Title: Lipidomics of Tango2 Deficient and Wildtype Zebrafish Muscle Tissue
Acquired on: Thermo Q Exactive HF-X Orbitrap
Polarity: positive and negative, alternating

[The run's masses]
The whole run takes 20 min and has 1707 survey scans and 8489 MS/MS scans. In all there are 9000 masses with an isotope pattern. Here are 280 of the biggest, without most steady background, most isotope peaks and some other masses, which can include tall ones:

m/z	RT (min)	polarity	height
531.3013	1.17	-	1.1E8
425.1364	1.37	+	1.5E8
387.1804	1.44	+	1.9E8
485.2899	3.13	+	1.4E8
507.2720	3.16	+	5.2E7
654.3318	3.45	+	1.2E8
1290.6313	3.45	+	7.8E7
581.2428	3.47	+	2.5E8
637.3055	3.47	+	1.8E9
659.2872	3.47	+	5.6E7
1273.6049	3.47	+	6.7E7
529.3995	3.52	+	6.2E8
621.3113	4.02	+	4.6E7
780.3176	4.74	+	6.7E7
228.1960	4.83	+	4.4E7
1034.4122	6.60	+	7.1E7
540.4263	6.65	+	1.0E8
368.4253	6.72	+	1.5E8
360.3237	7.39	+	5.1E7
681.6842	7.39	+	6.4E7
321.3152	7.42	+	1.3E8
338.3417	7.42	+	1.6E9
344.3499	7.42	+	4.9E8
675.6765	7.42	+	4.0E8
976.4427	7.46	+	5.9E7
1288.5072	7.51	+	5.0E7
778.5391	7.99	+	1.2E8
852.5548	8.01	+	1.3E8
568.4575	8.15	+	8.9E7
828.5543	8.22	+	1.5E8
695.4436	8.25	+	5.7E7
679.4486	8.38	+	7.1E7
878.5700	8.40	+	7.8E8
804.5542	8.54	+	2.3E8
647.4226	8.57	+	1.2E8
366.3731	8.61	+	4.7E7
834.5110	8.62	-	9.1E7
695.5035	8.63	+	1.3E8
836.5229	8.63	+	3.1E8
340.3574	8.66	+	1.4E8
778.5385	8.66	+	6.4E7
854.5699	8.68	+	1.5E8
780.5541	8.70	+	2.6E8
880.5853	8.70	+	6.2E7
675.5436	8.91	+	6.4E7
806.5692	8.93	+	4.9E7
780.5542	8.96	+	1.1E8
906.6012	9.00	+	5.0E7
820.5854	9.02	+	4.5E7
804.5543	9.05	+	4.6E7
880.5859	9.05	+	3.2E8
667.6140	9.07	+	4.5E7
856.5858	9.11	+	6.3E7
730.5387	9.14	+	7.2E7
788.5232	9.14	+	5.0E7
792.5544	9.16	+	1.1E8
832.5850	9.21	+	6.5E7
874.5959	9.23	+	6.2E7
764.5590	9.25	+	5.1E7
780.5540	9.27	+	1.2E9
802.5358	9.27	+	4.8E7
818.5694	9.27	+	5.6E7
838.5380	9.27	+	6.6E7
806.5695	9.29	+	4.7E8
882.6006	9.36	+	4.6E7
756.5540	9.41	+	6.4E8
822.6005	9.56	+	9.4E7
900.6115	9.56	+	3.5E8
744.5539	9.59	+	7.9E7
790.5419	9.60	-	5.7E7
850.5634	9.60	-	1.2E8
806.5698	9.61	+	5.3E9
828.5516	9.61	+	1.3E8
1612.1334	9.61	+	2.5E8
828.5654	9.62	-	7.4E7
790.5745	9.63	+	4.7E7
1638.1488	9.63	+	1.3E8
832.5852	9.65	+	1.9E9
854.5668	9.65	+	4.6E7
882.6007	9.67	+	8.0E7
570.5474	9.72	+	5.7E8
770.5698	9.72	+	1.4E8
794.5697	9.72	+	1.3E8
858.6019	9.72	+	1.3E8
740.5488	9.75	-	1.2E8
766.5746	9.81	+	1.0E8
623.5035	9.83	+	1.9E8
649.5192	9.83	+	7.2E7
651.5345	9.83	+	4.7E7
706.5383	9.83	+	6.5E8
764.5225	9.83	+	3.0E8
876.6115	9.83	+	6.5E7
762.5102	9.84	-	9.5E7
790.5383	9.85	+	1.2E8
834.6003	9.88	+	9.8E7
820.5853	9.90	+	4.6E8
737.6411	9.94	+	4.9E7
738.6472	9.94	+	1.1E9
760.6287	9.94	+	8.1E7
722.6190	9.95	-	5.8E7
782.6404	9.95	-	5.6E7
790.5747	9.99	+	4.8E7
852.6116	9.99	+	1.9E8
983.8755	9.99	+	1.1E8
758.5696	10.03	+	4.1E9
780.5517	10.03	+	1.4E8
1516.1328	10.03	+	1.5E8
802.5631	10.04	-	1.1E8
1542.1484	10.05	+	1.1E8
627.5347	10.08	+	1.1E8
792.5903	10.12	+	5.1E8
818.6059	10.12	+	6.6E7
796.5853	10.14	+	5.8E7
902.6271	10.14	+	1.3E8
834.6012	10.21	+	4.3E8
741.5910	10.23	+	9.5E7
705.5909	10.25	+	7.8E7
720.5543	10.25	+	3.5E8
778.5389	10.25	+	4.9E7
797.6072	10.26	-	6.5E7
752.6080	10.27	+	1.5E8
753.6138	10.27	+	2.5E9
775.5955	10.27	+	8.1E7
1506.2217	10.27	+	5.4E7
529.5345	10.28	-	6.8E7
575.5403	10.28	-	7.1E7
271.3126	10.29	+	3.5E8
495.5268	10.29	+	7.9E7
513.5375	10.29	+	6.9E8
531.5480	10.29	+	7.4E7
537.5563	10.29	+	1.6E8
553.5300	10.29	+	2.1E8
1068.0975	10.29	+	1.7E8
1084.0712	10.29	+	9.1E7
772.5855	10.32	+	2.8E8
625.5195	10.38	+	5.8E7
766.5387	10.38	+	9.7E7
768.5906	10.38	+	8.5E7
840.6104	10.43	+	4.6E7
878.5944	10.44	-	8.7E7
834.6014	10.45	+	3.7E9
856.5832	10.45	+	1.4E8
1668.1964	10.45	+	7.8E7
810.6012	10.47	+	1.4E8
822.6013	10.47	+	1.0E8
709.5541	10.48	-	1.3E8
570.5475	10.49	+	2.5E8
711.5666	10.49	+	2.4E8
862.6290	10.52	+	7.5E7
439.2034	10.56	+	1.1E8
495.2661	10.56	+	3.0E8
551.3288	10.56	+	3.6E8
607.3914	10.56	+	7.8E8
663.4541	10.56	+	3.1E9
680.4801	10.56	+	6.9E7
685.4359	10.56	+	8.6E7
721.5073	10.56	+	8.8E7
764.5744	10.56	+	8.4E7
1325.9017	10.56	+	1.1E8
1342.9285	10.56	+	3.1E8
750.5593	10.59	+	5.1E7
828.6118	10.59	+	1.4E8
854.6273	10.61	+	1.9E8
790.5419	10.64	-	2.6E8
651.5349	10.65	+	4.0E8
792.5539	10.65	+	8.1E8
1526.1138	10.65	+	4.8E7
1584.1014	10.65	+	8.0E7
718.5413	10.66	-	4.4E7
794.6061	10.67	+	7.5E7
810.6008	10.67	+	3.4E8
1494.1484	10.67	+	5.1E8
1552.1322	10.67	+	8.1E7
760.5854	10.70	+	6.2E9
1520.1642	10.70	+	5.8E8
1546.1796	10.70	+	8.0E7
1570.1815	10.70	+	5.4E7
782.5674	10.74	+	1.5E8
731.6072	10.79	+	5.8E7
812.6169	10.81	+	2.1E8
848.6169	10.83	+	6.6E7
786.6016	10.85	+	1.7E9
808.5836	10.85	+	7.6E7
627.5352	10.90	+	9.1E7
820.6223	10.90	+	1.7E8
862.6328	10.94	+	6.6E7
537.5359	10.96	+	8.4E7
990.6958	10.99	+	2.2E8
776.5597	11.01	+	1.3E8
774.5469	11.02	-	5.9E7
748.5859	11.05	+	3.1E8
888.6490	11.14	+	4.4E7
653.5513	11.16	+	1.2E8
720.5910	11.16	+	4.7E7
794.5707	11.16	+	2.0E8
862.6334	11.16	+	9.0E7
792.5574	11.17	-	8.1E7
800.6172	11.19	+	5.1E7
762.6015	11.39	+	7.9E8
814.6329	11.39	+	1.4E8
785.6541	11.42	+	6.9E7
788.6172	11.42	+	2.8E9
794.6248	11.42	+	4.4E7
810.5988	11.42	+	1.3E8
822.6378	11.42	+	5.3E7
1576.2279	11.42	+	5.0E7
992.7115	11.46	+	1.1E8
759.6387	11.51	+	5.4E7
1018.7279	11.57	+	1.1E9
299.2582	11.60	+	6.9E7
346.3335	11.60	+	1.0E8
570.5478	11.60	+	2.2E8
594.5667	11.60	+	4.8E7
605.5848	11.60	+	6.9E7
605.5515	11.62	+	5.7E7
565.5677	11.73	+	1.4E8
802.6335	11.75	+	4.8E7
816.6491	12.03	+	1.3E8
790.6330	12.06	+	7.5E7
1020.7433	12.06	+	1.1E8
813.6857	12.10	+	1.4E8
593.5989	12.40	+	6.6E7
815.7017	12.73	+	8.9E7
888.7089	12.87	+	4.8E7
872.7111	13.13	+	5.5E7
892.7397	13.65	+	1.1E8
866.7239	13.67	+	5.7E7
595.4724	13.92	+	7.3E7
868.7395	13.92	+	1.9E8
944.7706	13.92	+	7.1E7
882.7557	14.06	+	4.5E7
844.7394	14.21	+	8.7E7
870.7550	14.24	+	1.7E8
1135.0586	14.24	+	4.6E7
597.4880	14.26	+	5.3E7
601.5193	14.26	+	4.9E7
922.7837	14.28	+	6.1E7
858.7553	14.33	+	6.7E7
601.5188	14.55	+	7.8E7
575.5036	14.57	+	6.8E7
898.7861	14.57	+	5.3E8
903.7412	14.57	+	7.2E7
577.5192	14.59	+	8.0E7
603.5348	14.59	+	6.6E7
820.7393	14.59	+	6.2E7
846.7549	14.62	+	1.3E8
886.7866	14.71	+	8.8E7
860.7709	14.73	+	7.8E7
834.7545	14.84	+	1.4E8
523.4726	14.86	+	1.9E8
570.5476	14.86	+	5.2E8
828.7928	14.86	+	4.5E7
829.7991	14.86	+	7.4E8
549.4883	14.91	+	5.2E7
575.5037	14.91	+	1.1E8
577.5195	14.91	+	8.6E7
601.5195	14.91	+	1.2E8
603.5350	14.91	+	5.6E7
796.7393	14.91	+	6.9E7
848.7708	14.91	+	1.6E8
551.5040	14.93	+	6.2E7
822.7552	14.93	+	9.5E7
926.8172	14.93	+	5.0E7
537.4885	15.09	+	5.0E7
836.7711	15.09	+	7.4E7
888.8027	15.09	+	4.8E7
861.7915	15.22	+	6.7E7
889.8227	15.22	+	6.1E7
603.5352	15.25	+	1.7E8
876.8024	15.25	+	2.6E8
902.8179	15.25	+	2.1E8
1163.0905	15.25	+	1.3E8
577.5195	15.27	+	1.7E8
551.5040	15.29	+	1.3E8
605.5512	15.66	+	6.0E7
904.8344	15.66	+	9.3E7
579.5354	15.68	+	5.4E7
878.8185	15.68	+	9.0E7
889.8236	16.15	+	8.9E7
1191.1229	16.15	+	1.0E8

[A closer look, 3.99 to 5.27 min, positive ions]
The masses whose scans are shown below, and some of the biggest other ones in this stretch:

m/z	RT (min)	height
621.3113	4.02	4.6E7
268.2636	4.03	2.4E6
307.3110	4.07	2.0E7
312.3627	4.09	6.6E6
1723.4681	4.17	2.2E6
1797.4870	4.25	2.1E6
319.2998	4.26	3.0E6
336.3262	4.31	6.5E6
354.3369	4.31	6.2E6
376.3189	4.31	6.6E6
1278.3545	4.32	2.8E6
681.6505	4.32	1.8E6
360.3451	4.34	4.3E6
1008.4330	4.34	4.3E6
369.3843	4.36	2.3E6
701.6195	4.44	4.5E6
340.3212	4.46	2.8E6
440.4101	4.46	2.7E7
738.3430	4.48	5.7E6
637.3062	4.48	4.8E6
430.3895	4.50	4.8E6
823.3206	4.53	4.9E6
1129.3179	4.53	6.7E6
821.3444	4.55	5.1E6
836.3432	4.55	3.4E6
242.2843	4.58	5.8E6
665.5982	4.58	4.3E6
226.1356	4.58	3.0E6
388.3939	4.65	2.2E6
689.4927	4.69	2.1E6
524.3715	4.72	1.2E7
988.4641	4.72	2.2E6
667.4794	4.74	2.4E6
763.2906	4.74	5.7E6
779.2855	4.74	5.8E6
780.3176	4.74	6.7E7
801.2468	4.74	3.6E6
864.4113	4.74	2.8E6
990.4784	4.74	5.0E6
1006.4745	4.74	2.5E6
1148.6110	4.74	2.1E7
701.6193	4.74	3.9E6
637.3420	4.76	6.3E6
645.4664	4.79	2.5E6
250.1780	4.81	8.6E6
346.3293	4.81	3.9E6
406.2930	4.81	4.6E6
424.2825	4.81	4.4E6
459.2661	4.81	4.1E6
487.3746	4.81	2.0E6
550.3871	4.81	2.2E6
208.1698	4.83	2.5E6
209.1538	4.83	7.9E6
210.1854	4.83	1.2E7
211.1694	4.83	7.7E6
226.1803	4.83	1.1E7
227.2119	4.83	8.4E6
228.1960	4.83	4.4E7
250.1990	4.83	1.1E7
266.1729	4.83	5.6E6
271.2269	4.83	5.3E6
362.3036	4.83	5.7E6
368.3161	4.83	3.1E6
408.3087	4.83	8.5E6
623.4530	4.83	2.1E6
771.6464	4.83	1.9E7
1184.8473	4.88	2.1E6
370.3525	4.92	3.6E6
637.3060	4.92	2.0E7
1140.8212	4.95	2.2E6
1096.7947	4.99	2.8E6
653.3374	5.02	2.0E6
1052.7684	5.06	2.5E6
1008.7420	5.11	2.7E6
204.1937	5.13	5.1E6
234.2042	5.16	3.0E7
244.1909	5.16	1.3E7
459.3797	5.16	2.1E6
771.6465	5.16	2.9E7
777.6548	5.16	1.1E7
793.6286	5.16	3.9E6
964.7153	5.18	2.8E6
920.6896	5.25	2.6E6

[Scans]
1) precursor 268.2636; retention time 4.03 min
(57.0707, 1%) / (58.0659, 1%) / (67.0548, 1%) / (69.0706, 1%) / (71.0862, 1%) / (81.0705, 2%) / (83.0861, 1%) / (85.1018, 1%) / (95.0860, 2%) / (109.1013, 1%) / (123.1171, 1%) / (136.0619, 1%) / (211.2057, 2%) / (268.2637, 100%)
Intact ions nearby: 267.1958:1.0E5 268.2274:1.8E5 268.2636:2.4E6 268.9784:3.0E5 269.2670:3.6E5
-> Ion formula C17H34NO+; adduct and structure open.
Annotated peaks:
- m/z 57.0707 C4H9+
- m/z 58.0659 C3H8N+
- m/z 67.0548 C5H7+
- m/z 69.0706 C5H9+
- m/z 71.0862 C5H11+
- m/z 81.0705 C6H9+
- m/z 83.0861 C6H11+
- m/z 85.1018 C6H13+
- m/z 95.0860 C7H11+
- m/z 109.1013 C8H13+
- m/z 123.1171 C9H15+
- m/z 211.2057 C14H27O+ (loss of C3H7N)
- m/z 268.2637 C17H34NO+ (precursor)

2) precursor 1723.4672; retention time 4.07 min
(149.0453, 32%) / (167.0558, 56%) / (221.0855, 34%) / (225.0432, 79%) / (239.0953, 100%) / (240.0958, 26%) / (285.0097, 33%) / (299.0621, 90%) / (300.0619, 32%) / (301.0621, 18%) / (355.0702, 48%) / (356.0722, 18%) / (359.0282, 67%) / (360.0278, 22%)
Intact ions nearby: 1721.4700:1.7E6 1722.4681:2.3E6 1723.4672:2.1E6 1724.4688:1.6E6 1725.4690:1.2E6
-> Likely siloxane background ion.

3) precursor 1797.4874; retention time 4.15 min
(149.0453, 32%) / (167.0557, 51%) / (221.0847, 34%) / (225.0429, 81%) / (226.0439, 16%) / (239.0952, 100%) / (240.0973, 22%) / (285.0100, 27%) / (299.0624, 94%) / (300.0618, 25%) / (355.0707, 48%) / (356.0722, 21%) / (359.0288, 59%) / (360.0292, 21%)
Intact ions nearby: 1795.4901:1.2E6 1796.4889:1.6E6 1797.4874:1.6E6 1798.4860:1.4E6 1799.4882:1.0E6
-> Likely siloxane background ion.

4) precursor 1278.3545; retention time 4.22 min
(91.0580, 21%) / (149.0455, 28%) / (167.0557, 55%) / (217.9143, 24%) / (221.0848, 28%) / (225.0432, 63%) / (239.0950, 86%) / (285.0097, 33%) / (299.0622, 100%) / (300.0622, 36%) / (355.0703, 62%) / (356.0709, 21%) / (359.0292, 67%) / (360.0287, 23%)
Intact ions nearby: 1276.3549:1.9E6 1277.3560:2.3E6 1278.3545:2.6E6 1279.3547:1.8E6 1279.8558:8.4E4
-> Likely siloxane background ion.

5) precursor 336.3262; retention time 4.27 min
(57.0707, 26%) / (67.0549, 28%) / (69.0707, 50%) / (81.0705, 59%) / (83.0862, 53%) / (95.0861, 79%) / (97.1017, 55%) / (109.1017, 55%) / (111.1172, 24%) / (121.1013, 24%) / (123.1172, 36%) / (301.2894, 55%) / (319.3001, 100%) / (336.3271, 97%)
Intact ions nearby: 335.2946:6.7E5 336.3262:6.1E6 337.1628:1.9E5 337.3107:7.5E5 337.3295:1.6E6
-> C22H42NO+; most likely C22H41NO as [M+H]+. No structure assigned.
Annotated peaks:
- m/z 57.0707 C4H9+
- m/z 67.0549 C5H7+
- m/z 69.0707 C5H9+
- m/z 81.0705 C6H9+
- m/z 83.0862 C6H11+
- m/z 95.0861 C7H11+
- m/z 97.1017 C7H13+
- m/z 109.1017 C8H13+
- m/z 111.1172 C8H15+
- m/z 121.1013 C9H13+
- m/z 123.1172 C9H15+
- m/z 301.2894 C22H37+ (loss of H2O + NH3)
- m/z 319.3001 C22H39O+ (loss of NH3)
- m/z 336.3271 C22H42NO+ (precursor)

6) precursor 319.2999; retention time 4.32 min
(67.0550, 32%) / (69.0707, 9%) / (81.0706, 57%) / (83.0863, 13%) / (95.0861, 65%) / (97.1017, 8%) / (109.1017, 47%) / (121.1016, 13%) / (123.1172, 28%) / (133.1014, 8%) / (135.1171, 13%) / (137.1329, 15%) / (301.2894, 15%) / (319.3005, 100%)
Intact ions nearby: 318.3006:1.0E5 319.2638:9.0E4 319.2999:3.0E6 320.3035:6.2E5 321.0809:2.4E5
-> Elutes with scan 5, and together they fit one molecule, C22H41NO, as [M+H]+ there and [M+H-NH3]+ here. That would make the ion C22H39O+.
Annotated peaks:
- m/z 67.0550 C5H7+
- m/z 69.0707 C5H9+
- m/z 81.0706 C6H9+
- m/z 83.0863 C6H11+
- m/z 95.0861 C7H11+
- m/z 97.1017 C7H13+
- m/z 109.1017 C8H13+
- m/z 121.1016 C9H13+
- m/z 123.1172 C9H15+
- m/z 133.1014 C10H13+
- m/z 135.1171 C10H15+
- m/z 137.1329 C10H17+
- m/z 301.2894 C22H37+ (loss of H2O)
- m/z 319.3005 C22H39O+ (precursor)

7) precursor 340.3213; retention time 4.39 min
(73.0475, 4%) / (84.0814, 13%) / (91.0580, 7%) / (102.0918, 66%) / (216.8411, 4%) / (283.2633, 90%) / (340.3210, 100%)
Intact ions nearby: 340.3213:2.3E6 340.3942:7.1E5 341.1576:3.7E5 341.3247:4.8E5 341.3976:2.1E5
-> Ion formula C21H42NO2+; adduct and structure open.
Annotated peaks:
- m/z 84.0814 C5H10N+
- m/z 102.0918 C5H12NO+
- m/z 283.2633 C18H35O2+ (loss of C3H7N)
- m/z 340.3210 C21H42NO2+ (precursor)
Possible structures for C21H43NO3 [M+H-H2O]+ (probability):
- N-(2-hydroxyethyl)-N-(2-hydroxypropyl)hexadecanamide, CCCCCCCCCCCCCCCC(=O)N(CCO)CC(C)O, p=0.18
- other, p=0.82

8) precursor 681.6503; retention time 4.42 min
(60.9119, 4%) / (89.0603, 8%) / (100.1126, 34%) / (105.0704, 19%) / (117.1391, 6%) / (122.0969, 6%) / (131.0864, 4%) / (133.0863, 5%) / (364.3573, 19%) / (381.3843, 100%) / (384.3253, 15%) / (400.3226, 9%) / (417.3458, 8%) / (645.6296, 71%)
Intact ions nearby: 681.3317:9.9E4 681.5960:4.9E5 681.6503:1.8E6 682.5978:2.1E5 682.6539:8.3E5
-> C42H85N2O4+; most likely C42H84N2O4 as [M+H]+. No structure assigned. Likely class: Fatty Acyls.
Annotated peaks:
- m/z 100.1126 C6H14N+
- m/z 105.0704 C8H9+
- m/z 117.1391 C6H17N2+
- m/z 122.0969 C8H12N+
- m/z 381.3843 C24H49N2O+
- m/z 645.6296 C42H81N2O2+ (loss of 2 H2O)

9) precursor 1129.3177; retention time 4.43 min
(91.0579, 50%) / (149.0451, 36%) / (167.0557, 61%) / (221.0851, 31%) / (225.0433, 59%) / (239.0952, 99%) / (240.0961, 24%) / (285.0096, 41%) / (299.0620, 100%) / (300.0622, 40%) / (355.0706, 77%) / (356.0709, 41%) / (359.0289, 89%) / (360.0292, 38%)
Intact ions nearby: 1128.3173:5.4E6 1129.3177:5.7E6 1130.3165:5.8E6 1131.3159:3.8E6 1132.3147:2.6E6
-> By mass alone: 149.0451 C5H9O5+. No formula scored well. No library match.

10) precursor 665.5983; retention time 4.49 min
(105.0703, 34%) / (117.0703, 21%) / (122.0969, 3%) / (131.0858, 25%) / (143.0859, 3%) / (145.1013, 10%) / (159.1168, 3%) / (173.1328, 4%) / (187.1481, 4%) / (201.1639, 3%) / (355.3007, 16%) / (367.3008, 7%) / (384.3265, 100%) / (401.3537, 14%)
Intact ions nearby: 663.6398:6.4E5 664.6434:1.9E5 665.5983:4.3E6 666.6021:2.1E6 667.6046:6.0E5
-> Tentative composition C44H77N2O2+.
Annotated peaks:
- m/z 105.0703 C8H9+
- m/z 117.0703 C9H9+
- m/z 131.0858 C10H11+
- m/z 145.1013 C11H13+
- m/z 187.1481 C14H19+
- m/z 355.3007 C25H39O+
- m/z 367.3008 C26H39O+
- m/z 384.3265 C26H42NO+
- m/z 401.3537 C26H45N2O+
Possible structures for C44H76N2O2 [M+H]+ (probability):
- CCCCCCCCC=CCCCCCCCC(=O)NCc1cccc(CNC(=O)CCCCCCCC=CCCCCCCCC)c1, p=0.10
- CCCCCCCCC=CCCCCCCCC(=O)NCc1ccc(CNC(=O)CCCCCCCC=CCCCCCCCC)cc1, p=0.05
- other, p=0.85

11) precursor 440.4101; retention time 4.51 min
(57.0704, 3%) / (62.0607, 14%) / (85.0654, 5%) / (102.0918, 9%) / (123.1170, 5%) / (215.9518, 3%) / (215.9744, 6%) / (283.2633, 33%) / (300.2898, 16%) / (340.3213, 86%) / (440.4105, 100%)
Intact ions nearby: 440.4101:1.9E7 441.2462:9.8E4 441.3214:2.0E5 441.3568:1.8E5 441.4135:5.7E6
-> C27H54NO3+; most likely C27H53NO3 as [M+H]+. No structure assigned. Likely class: Fatty Acyls.
Annotated peaks:
- m/z 62.0607 C2H8NO+
- m/z 85.0654 C5H9O+
- m/z 102.0918 C5H12NO+
- m/z 123.1170 C9H15+
- m/z 283.2633 C18H35O2+
- m/z 300.2898 C18H38NO2+
- m/z 340.3213 C21H42NO2+
- m/z 440.4105 C27H54NO3+ (precursor)
Possible structures for C27H53NO3 [M+H]+ (probability):
- CCCCCCCCCCCCCCCC(=O)OCCN1C(C)(C)CC(O)CC1(C)C (in silico), p=0.20
- other, p=0.80

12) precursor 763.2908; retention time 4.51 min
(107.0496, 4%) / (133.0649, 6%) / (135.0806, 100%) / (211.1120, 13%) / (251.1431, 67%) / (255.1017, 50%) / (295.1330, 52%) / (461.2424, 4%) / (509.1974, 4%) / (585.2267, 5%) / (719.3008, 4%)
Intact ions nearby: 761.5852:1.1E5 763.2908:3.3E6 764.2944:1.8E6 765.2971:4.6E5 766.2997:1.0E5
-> Tentative composition C48H43O9+.
Annotated peaks:
- m/z 107.0496 C7H7O+
- m/z 133.0649 C9H9O+
- m/z 135.0806 C9H11O+
- m/z 211.1120 C15H15O+
- m/z 251.1431 C18H19O+
- m/z 255.1017 C16H15O3+
- m/z 295.1330 C19H19O3+
- m/z 509.1974 C32H29O6+
Possible structures for C48H42O9 [M+H]+ (probability):
- CC1(C)c2ccc(cc2)OC(=O)Oc2ccc(cc2)C(C)(C)c2ccc(cc2)OC(=O)Oc2ccc(cc2)C(C)(C)c2ccc(cc2)OC(=O)Oc2ccc1cc2, p=0.23
- other, p=0.77

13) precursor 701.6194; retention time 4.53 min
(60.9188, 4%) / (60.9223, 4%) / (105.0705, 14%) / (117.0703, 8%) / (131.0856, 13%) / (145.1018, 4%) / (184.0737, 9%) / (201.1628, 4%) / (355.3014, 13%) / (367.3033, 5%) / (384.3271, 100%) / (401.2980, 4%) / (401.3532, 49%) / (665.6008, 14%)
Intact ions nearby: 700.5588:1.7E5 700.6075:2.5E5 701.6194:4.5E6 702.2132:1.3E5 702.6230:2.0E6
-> Tentative composition C44H81N2O4+. Likely class: Fatty Acyls.
Annotated peaks:
- m/z 105.0705 C8H9+
- m/z 117.0703 C9H9+
- m/z 131.0856 C10H11+
- m/z 145.1018 C11H13+
- m/z 355.3014 C25H39O+
- m/z 384.3271 C26H42NO+
- m/z 401.3532 C26H45N2O+
- m/z 665.6008 C44H77N2O2+ (loss of 2 H2O)
Possible structures for C44H80N2O4 [M+H]+ (probability):
- CCCCCCC(O)CCCCCCCCCCC(=O)NCc1cccc(CNC(=O)CCCCCCCCCCC(O)CCCCCC)c1, p=0.43
- other, p=0.57

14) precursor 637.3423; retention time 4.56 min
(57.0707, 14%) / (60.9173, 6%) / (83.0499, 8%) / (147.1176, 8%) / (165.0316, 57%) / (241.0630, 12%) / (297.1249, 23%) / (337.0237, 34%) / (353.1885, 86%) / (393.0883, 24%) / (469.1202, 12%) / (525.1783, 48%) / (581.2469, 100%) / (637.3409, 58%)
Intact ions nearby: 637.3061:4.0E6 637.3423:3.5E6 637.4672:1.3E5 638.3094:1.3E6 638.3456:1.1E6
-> By mass alone: 147.1176 C11H15+, 83.0499 C5H7O+, 57.0707 C4H9+. No formula scored well. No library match. The spectrum may be mixed.

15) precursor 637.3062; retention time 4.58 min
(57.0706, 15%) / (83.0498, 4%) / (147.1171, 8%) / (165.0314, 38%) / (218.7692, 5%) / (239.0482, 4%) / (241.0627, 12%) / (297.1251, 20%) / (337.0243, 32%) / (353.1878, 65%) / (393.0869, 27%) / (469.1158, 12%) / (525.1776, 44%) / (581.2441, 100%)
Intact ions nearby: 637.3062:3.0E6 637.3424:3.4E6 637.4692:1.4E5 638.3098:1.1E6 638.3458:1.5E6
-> [M+H]+ of C33H50O8P2; best candidate, uncertain: CC(C)(C)c1ccc(OP2(=O)OCC3(CO2)COP(=O)(Oc2ccc(C(C)(C)C)cc2C(C)(C)C)OC3)c(C(C)(C)C)c1. This scan alone may not settle the call. The spectrum may be mixed.
Annotated peaks:
- m/z 57.0706 C4H9+
- m/z 147.1171 C11H15+
- m/z 165.0314 C5H10O4P+
- m/z 241.0627 C11H14O4P+
- m/z 297.1251 C15H22O4P+
- m/z 337.0243 C11H15O8P2+
- m/z 353.1878 C19H30O4P+
- m/z 393.0869 C15H23O8P2+
- m/z 581.2441 C29H43O8P2+ (loss of C4H8)
Possible structures for C33H50O8P2 [M+H]+ (probability):
- CC(C)(C)c1ccc(OP2(=O)OCC3(CO2)COP(=O)(Oc2ccc(C(C)(C)C)cc2C(C)(C)C)OC3)c(C(C)(C)C)c1, p=0.60
- other, p=0.40

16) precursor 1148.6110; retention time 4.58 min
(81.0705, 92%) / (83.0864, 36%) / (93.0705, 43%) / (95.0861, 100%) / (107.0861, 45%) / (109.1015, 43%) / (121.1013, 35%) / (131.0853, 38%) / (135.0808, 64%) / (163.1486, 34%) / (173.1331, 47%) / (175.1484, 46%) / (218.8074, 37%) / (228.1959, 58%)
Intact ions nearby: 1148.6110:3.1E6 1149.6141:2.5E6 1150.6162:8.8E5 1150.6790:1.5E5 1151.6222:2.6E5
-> By mass alone: 173.1331 C13H17+, 163.1486 C12H19+, 135.0808 C9H11O+, 121.1013 C9H13+, 109.1015 C8H13+, 107.0861 C8H11+, 95.0861 C7H11+, 93.0705 C7H9+, 83.0864 C6H11+, 81.0705 C6H9+. No formula scored well. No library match.

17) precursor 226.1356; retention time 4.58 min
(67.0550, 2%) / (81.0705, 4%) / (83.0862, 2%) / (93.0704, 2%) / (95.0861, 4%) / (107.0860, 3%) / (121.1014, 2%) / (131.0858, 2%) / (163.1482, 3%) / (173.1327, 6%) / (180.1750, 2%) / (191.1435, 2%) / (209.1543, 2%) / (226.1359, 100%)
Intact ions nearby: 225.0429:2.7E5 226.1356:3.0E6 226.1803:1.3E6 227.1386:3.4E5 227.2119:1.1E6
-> By mass alone: 173.1327 C13H17+, 163.1482 C12H19+, 131.0858 C10H11+, 121.1014 C9H13+, 107.0860 C8H11+, 95.0861 C7H11+, 93.0704 C7H9+, 83.0862 C6H11+, 81.0705 C6H9+, 67.0550 C5H7+. Formula candidates: C13H21ClN+ 0.29. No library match.

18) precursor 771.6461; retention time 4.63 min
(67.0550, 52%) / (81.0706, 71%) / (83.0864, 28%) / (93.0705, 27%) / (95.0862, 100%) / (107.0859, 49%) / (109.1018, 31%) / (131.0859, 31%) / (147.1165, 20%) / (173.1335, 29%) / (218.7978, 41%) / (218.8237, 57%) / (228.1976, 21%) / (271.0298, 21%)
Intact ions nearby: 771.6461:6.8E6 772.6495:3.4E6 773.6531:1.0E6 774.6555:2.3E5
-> By mass alone: 173.1335 C13H17+, 131.0859 C10H11+, 109.1018 C8H13+, 107.0859 C8H11+, 95.0862 C7H11+, 93.0705 C7H9+, 83.0864 C6H11+, 81.0706 C6H9+, 67.0550 C5H7+. No formula scored well. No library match.

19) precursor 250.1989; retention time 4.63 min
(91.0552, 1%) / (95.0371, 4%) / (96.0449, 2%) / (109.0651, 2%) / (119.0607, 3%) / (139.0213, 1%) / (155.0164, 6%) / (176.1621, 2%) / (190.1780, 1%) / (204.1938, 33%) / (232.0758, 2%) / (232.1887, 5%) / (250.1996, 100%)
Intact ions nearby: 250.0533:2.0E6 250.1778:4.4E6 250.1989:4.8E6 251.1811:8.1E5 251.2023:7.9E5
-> Neutral losses: CH2O2 to 204.1938. No formula scored well. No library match. The spectrum may be mixed.

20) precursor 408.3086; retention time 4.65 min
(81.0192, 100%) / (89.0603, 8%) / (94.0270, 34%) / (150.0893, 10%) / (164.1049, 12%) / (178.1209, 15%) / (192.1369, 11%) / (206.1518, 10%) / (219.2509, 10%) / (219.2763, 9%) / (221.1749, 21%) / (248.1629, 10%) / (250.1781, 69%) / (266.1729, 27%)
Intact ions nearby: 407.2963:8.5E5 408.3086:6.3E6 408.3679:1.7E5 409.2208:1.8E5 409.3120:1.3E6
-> Tentative composition C22H43NNaO4+. This ion alone may not settle the call.
Annotated peaks:
- m/z 94.0270 C3H5NNaO+
- m/z 150.0893 C7H13NNaO+
- m/z 164.1049 C8H15NNaO+
- m/z 178.1209 C9H17NNaO+
- m/z 192.1369 C10H19NNaO+
- m/z 206.1518 C11H21NNaO+
- m/z 221.1749 C11H25O4+
- m/z 248.1629 C13H23NNaO2+
- m/z 250.1781 C13H25NNaO2+
- m/z 266.1729 C13H25NNaO3+

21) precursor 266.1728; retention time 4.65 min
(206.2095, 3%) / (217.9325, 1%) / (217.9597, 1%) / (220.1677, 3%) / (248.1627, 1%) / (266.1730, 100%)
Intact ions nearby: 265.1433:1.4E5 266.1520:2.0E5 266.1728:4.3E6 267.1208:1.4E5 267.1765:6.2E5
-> Comes out with scan 20, which has this ion among its fragments, so it may be a piece broken off in the ion source. From this scan alone: Tentative composition C13H25NNaO3+.

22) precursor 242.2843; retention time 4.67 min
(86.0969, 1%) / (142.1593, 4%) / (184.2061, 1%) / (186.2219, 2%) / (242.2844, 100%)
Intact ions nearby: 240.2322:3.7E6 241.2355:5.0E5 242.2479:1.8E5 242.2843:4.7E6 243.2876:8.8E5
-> [M]+ of C16H36N; best candidate, uncertain: Tetrabutylammonium, CCCC[N+](CCCC)(CCCC)CCCC. Likely class: Organonitrogen compounds.
Annotated peaks:
- m/z 86.0969 C5H12N+
- m/z 142.1593 C9H20N+
- m/z 184.2061 C12H26N+ (loss of C4H10)
- m/z 186.2219 C12H28N+ (loss of C4H8)
- m/z 242.2844 C16H36N+ (precursor)
Possible structures for C16H36N [M]+ (probability):
- Tetrabutylammonium, CCCC[N+](CCCC)(CCCC)CCCC, p=0.63
- other, p=0.37

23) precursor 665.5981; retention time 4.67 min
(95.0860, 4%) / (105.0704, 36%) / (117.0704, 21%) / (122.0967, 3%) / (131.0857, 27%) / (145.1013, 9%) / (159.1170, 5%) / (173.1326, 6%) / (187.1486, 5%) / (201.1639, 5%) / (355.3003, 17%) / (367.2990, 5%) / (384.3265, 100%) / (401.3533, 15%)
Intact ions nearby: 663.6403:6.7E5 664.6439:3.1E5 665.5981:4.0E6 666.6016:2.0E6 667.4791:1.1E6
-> Tentative composition C44H77N2O2+.
Annotated peaks:
- m/z 105.0704 C8H9+
- m/z 117.0704 C9H9+
- m/z 131.0857 C10H11+
- m/z 145.1013 C11H13+
- m/z 159.1170 C12H15+
- m/z 173.1326 C13H17+
- m/z 187.1486 C14H19+
- m/z 201.1639 C15H21+
- m/z 355.3003 C25H39O+
- m/z 384.3265 C26H42NO+
- m/z 401.3533 C26H45N2O+
Possible structures for C44H76N2O2 [M+H]+ (probability):
- CCCCCCCCC=CCCCCCCCC(=O)NCc1cccc(CNC(=O)CCCCCCCC=CCCCCCCCC)c1, p=0.10
- CCCCCCCCC=CCCCCCCCC(=O)NCc1ccc(CNC(=O)CCCCCCCC=CCCCCCCCC)cc1, p=0.05
- other, p=0.85

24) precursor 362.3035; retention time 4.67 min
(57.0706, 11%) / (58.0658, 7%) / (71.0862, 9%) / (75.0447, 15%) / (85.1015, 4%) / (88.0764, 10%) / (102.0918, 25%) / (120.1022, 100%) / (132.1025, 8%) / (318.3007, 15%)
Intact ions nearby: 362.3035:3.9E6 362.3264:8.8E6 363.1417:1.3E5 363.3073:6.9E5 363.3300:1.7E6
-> Ion formula C21H41NNaO2+; adduct and structure open. This ion alone may not settle the call.
Annotated peaks:
- m/z 57.0706 C4H9+
- m/z 58.0658 C3H8N+
- m/z 71.0862 C5H11+
- m/z 75.0447 C3H7O2+
- m/z 85.1015 C6H13+
- m/z 88.0764 C4H10NO+
- m/z 102.0918 C5H12NO+
- m/z 120.1022 C5H14NO2+
- m/z 132.1025 C6H14NO2+

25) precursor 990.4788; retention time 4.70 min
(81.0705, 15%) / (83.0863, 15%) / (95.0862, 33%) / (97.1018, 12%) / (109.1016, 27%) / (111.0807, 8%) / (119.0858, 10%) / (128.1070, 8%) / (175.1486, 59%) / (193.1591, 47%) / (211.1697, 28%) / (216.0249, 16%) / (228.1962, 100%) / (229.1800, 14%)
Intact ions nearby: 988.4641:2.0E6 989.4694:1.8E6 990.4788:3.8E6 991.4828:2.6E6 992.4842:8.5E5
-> By mass alone: 119.0858 C9H11+, 111.0807 C7H11O+, 109.1016 C8H13+, 97.1018 C7H13+, 95.0862 C7H11+, 83.0863 C6H11+, 81.0705 C6H9+. No formula scored well. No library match.

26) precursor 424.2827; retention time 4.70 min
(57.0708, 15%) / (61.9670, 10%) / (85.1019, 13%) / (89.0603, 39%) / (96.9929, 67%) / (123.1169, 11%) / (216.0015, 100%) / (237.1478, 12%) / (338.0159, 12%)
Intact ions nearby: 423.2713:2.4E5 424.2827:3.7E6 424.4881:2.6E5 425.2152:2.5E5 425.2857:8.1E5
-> Formula candidates: C20H43NO6P+ 0.88. If right, neutral C20H42NO6P, [M+H]+. If C20H43NO6P+: fragment formulas: 123.1169 C9H15+, 96.9929 C4HO3+, 89.0603 C4H9O2+, 85.1019 C6H13+, 57.0708 C4H9+. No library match.

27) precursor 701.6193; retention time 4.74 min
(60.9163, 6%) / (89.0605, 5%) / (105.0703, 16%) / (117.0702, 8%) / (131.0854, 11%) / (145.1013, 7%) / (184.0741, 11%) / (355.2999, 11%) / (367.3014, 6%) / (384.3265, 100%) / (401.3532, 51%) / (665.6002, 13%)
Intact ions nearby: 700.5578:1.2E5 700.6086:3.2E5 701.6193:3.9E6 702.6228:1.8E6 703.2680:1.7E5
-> Tentative composition C44H81N2O4+.
Annotated peaks:
- m/z 105.0703 C8H9+
- m/z 117.0702 C9H9+
- m/z 131.0854 C10H11+
- m/z 145.1013 C11H13+
- m/z 355.2999 C25H39O+
- m/z 367.3014 C26H39O+
- m/z 384.3265 C26H42NO+
- m/z 401.3532 C26H45N2O+
- m/z 665.6002 C44H77N2O2+ (loss of 2 H2O)
Possible structures for C44H80N2O4 [M+H]+ (probability):
- CCCCCCC(O)CCCCCCCCCCC(=O)NCc1cccc(CNC(=O)CCCCCCCCCCC(O)CCCCCC)c1, p=0.43
- other, p=0.57

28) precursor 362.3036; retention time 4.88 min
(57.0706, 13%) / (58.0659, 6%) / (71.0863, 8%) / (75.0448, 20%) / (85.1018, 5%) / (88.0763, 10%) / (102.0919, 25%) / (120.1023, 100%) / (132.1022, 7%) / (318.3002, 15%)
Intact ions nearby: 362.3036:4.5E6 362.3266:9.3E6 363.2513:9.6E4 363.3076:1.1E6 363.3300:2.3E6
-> By mass alone: 132.1022 C6H14NO2+, 120.1023 C5H14NO2+, 102.0919 C5H12NO+, 88.0763 C4H10NO+, 85.1018 C6H13+, 75.0448 C3H7O2+, 71.0863 C5H11+, 58.0659 C3H8N+, 57.0706 C4H9+. Formula candidates: C21H41NNaO2+ 0.16. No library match. The spectrum may be mixed.

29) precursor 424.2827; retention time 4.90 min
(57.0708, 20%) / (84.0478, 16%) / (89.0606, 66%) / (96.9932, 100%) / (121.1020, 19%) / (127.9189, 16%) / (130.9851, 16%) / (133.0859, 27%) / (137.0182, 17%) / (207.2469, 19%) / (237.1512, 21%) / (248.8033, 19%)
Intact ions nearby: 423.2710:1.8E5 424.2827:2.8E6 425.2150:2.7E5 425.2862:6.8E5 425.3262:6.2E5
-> By mass alone: 121.1020 C9H13+, 89.0606 C4H9O2+. Formula candidates: C20H43NO6P+ 0.48. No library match.

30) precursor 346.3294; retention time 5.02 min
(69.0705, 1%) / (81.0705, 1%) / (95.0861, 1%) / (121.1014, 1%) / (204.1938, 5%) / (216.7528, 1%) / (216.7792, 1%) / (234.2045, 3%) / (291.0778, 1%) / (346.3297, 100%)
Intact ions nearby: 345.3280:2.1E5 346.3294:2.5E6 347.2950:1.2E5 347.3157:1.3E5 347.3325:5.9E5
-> By mass alone: 121.1014 C9H13+, 95.0861 C7H11+, 81.0705 C6H9+, 69.0705 C5H9+. No formula scored well. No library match.

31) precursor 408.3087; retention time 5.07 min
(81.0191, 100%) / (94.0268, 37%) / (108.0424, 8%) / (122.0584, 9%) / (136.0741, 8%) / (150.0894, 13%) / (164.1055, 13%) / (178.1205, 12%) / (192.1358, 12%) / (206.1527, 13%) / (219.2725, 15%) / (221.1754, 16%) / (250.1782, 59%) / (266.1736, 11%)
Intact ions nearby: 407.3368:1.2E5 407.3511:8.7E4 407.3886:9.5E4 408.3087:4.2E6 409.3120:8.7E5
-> Formula candidates: C22H43NNaO4+ 0.47. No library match.

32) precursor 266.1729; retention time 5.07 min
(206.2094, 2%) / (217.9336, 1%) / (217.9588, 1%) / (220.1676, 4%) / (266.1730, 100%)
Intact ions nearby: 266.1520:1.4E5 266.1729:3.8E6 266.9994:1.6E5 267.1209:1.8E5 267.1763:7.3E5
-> This mass peaks at the same time as that of scan 20, whose fragments include this mass, so it may be a piece formed before the scan. From this scan alone: Tentative composition C13H25NNaO3+.

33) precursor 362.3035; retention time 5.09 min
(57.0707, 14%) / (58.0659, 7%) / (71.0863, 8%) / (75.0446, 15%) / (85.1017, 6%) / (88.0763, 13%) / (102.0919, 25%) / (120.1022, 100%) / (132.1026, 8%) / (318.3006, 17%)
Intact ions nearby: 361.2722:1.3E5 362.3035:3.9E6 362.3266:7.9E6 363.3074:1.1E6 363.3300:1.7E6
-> By mass alone: 132.1026 C6H14NO2+, 120.1022 C5H14NO2+, 102.0919 C5H12NO+, 88.0763 C4H10NO+, 85.1017 C6H13+, 75.0446 C3H7O2+, 71.0863 C5H11+, 58.0659 C3H8N+, 57.0707 C4H9+. Formula candidates: C21H41NNaO2+ 0.21. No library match. The spectrum may be mixed.

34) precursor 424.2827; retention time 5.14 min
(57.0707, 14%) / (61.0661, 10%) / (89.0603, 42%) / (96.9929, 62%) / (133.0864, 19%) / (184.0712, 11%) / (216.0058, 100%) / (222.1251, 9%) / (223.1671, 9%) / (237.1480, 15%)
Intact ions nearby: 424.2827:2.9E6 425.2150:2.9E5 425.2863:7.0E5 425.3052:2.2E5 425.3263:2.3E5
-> By mass alone: 133.0864 C6H13O3+, 89.0603 C4H9O2+, 57.0707 C4H9+. No formula scored well. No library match.

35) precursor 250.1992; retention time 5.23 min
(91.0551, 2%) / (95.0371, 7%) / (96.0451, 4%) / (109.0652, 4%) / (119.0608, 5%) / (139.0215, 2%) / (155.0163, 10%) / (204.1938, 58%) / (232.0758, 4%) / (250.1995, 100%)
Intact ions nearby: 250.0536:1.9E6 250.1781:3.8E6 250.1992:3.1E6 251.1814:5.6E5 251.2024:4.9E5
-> Neutral losses: CH2O2 to 204.1938. No formula scored well. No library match. The spectrum may be mixed.

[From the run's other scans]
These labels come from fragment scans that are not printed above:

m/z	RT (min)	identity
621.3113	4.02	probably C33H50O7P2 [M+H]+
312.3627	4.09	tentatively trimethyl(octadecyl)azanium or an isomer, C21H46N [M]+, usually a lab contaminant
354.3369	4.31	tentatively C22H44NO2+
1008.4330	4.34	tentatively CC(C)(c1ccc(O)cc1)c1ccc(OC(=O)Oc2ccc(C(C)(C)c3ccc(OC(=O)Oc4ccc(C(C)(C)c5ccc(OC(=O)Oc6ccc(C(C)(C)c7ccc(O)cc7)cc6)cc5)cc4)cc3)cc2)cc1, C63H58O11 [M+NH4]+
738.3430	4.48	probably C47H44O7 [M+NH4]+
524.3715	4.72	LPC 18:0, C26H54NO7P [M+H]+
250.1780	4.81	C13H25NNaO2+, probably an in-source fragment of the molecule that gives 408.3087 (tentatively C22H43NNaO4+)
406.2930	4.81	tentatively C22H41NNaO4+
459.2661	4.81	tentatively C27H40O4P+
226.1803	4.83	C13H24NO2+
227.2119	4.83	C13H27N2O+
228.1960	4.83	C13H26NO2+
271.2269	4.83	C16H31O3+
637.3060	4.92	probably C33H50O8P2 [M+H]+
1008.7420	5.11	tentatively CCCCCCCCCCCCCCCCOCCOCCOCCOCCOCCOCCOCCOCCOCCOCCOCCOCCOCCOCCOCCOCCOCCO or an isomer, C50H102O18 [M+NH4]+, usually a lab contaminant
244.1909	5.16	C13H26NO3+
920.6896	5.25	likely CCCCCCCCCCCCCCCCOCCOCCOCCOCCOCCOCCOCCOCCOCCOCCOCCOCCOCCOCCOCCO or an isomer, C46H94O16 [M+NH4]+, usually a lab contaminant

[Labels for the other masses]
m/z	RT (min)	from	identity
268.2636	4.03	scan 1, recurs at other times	C17H34NO+ (perhaps background, or a peak's tail)
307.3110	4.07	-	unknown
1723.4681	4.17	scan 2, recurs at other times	probably a siloxane background ion (perhaps background, or a peak's tail)
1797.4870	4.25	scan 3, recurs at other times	probably a siloxane background ion (perhaps background, or a peak's tail)
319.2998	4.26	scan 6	C22H39O+
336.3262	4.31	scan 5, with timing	probably [M+H-H2O]+ of the molecule that gives 354.3369 (tentatively C22H43NO2)
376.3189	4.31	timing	probably [M+Na]+ of the molecule that gives 354.3369 (tentatively C22H43NO2)
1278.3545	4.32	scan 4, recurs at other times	probably a siloxane background ion (perhaps background, or a peak's tail)
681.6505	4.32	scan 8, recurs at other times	probably C42H84N2O4 [M+H]+ (perhaps background, or a peak's tail)
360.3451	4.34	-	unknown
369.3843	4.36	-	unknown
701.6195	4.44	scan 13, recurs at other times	tentatively C44H81N2O4+ (perhaps background, or a peak's tail)
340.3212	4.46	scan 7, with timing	C21H42NO2+, probably an in-source fragment of the molecule that gives 440.4101 (C27H53NO3)
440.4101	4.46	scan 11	probably C27H53NO3 [M+H]+
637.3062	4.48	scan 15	tentatively CC(C)(C)c1ccc(OP2(=O)OCC3(CO2)COP(=O)(Oc2ccc(C(C)(C)C)cc2C(C)(C)C)OC3)c(C(C)(C)C)c1, C33H50O8P2 [M+H]+ (the spectrum may be mixed), usually a lab contaminant
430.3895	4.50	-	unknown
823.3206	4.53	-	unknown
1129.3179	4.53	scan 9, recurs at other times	unknown (perhaps background, or a peak's tail)
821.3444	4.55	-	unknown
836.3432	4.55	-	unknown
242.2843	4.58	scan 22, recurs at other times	tentatively Tetrabutylammonium, C16H36N [M]+, usually a lab contaminant (perhaps background, or a peak's tail)
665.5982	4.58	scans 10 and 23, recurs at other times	tentatively C44H77N2O2+ (perhaps background, or a peak's tail)
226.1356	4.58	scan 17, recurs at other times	unknown (perhaps background, or a peak's tail)
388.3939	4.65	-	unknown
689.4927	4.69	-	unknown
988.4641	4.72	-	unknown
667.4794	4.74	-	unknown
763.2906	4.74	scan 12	tentatively C48H43O9+, which with 780.3176 and 801.2468 fits [M+H]+ of C48H42O9
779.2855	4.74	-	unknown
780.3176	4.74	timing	probably [M+NH4]+ of the molecule that gives 763.2906 (tentatively C48H42O9)
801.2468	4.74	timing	probably [M+K]+ of the molecule that gives 763.2906 (tentatively C48H42O9)
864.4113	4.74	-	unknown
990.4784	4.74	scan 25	unknown
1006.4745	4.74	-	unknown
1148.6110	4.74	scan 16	unknown
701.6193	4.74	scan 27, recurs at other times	tentatively C44H81N2O4+ (perhaps background, or a peak's tail)
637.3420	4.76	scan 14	unknown
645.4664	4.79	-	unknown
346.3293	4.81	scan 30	unknown
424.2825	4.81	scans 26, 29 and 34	unknown
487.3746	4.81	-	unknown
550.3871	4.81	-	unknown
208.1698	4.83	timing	probably [M+H-H2O]+ of the molecule that gives 226.1803 (C13H23NO2)
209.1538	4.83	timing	probably [M+H-NH3]+ of the molecule that gives 226.1803 (C13H23NO2)
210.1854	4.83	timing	probably [M+H-H2O]+ of the molecule that gives 228.1960 (C13H25NO2)
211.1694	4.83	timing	probably [M+H-NH3]+ of the molecule that gives 228.1960 (C13H25NO2)
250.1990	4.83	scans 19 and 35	unknown
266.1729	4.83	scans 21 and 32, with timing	C13H25NNaO3+, probably an in-source fragment of the molecule that gives 408.3087 (tentatively C22H43NNaO4+)
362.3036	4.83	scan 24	probably C21H41NNaO2+
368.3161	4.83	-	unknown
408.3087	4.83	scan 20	tentatively C22H43NNaO4+
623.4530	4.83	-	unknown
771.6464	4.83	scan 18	unknown
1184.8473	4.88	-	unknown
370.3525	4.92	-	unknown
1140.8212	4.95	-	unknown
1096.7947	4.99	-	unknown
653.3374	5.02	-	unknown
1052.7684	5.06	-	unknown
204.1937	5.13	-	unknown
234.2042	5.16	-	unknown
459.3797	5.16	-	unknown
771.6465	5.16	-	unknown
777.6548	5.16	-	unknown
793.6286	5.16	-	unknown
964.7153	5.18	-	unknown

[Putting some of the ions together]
- At 4.31 min, 3 masses probably come from one molecule, C22H43NO2: 354.3369 [M+H]+, 376.3189 [M+Na]+ and 336.3262 [M+H-H2O]+.
- At 4.46 min, 2 masses probably come from one molecule, C27H53NO3: 440.4101 [M+H]+ and 340.3212 fragment.
- At 4.74 min, 3 masses probably come from one molecule, C48H42O9: 763.2906 [M+H]+, 780.3176 [M+NH4]+ and 801.2468 [M+K]+.
- At 4.83 min, 3 masses probably come from one molecule, C13H25NO2: 228.1960 [M+H]+, 210.1854 [M+H-H2O]+ and 211.1694 [M+H-NH3]+.
- At 4.83 min, 3 masses probably come from one molecule, C13H23NO2: 226.1803 [M+H]+, 208.1698 [M+H-H2O]+ and 209.1538 [M+H-NH3]+.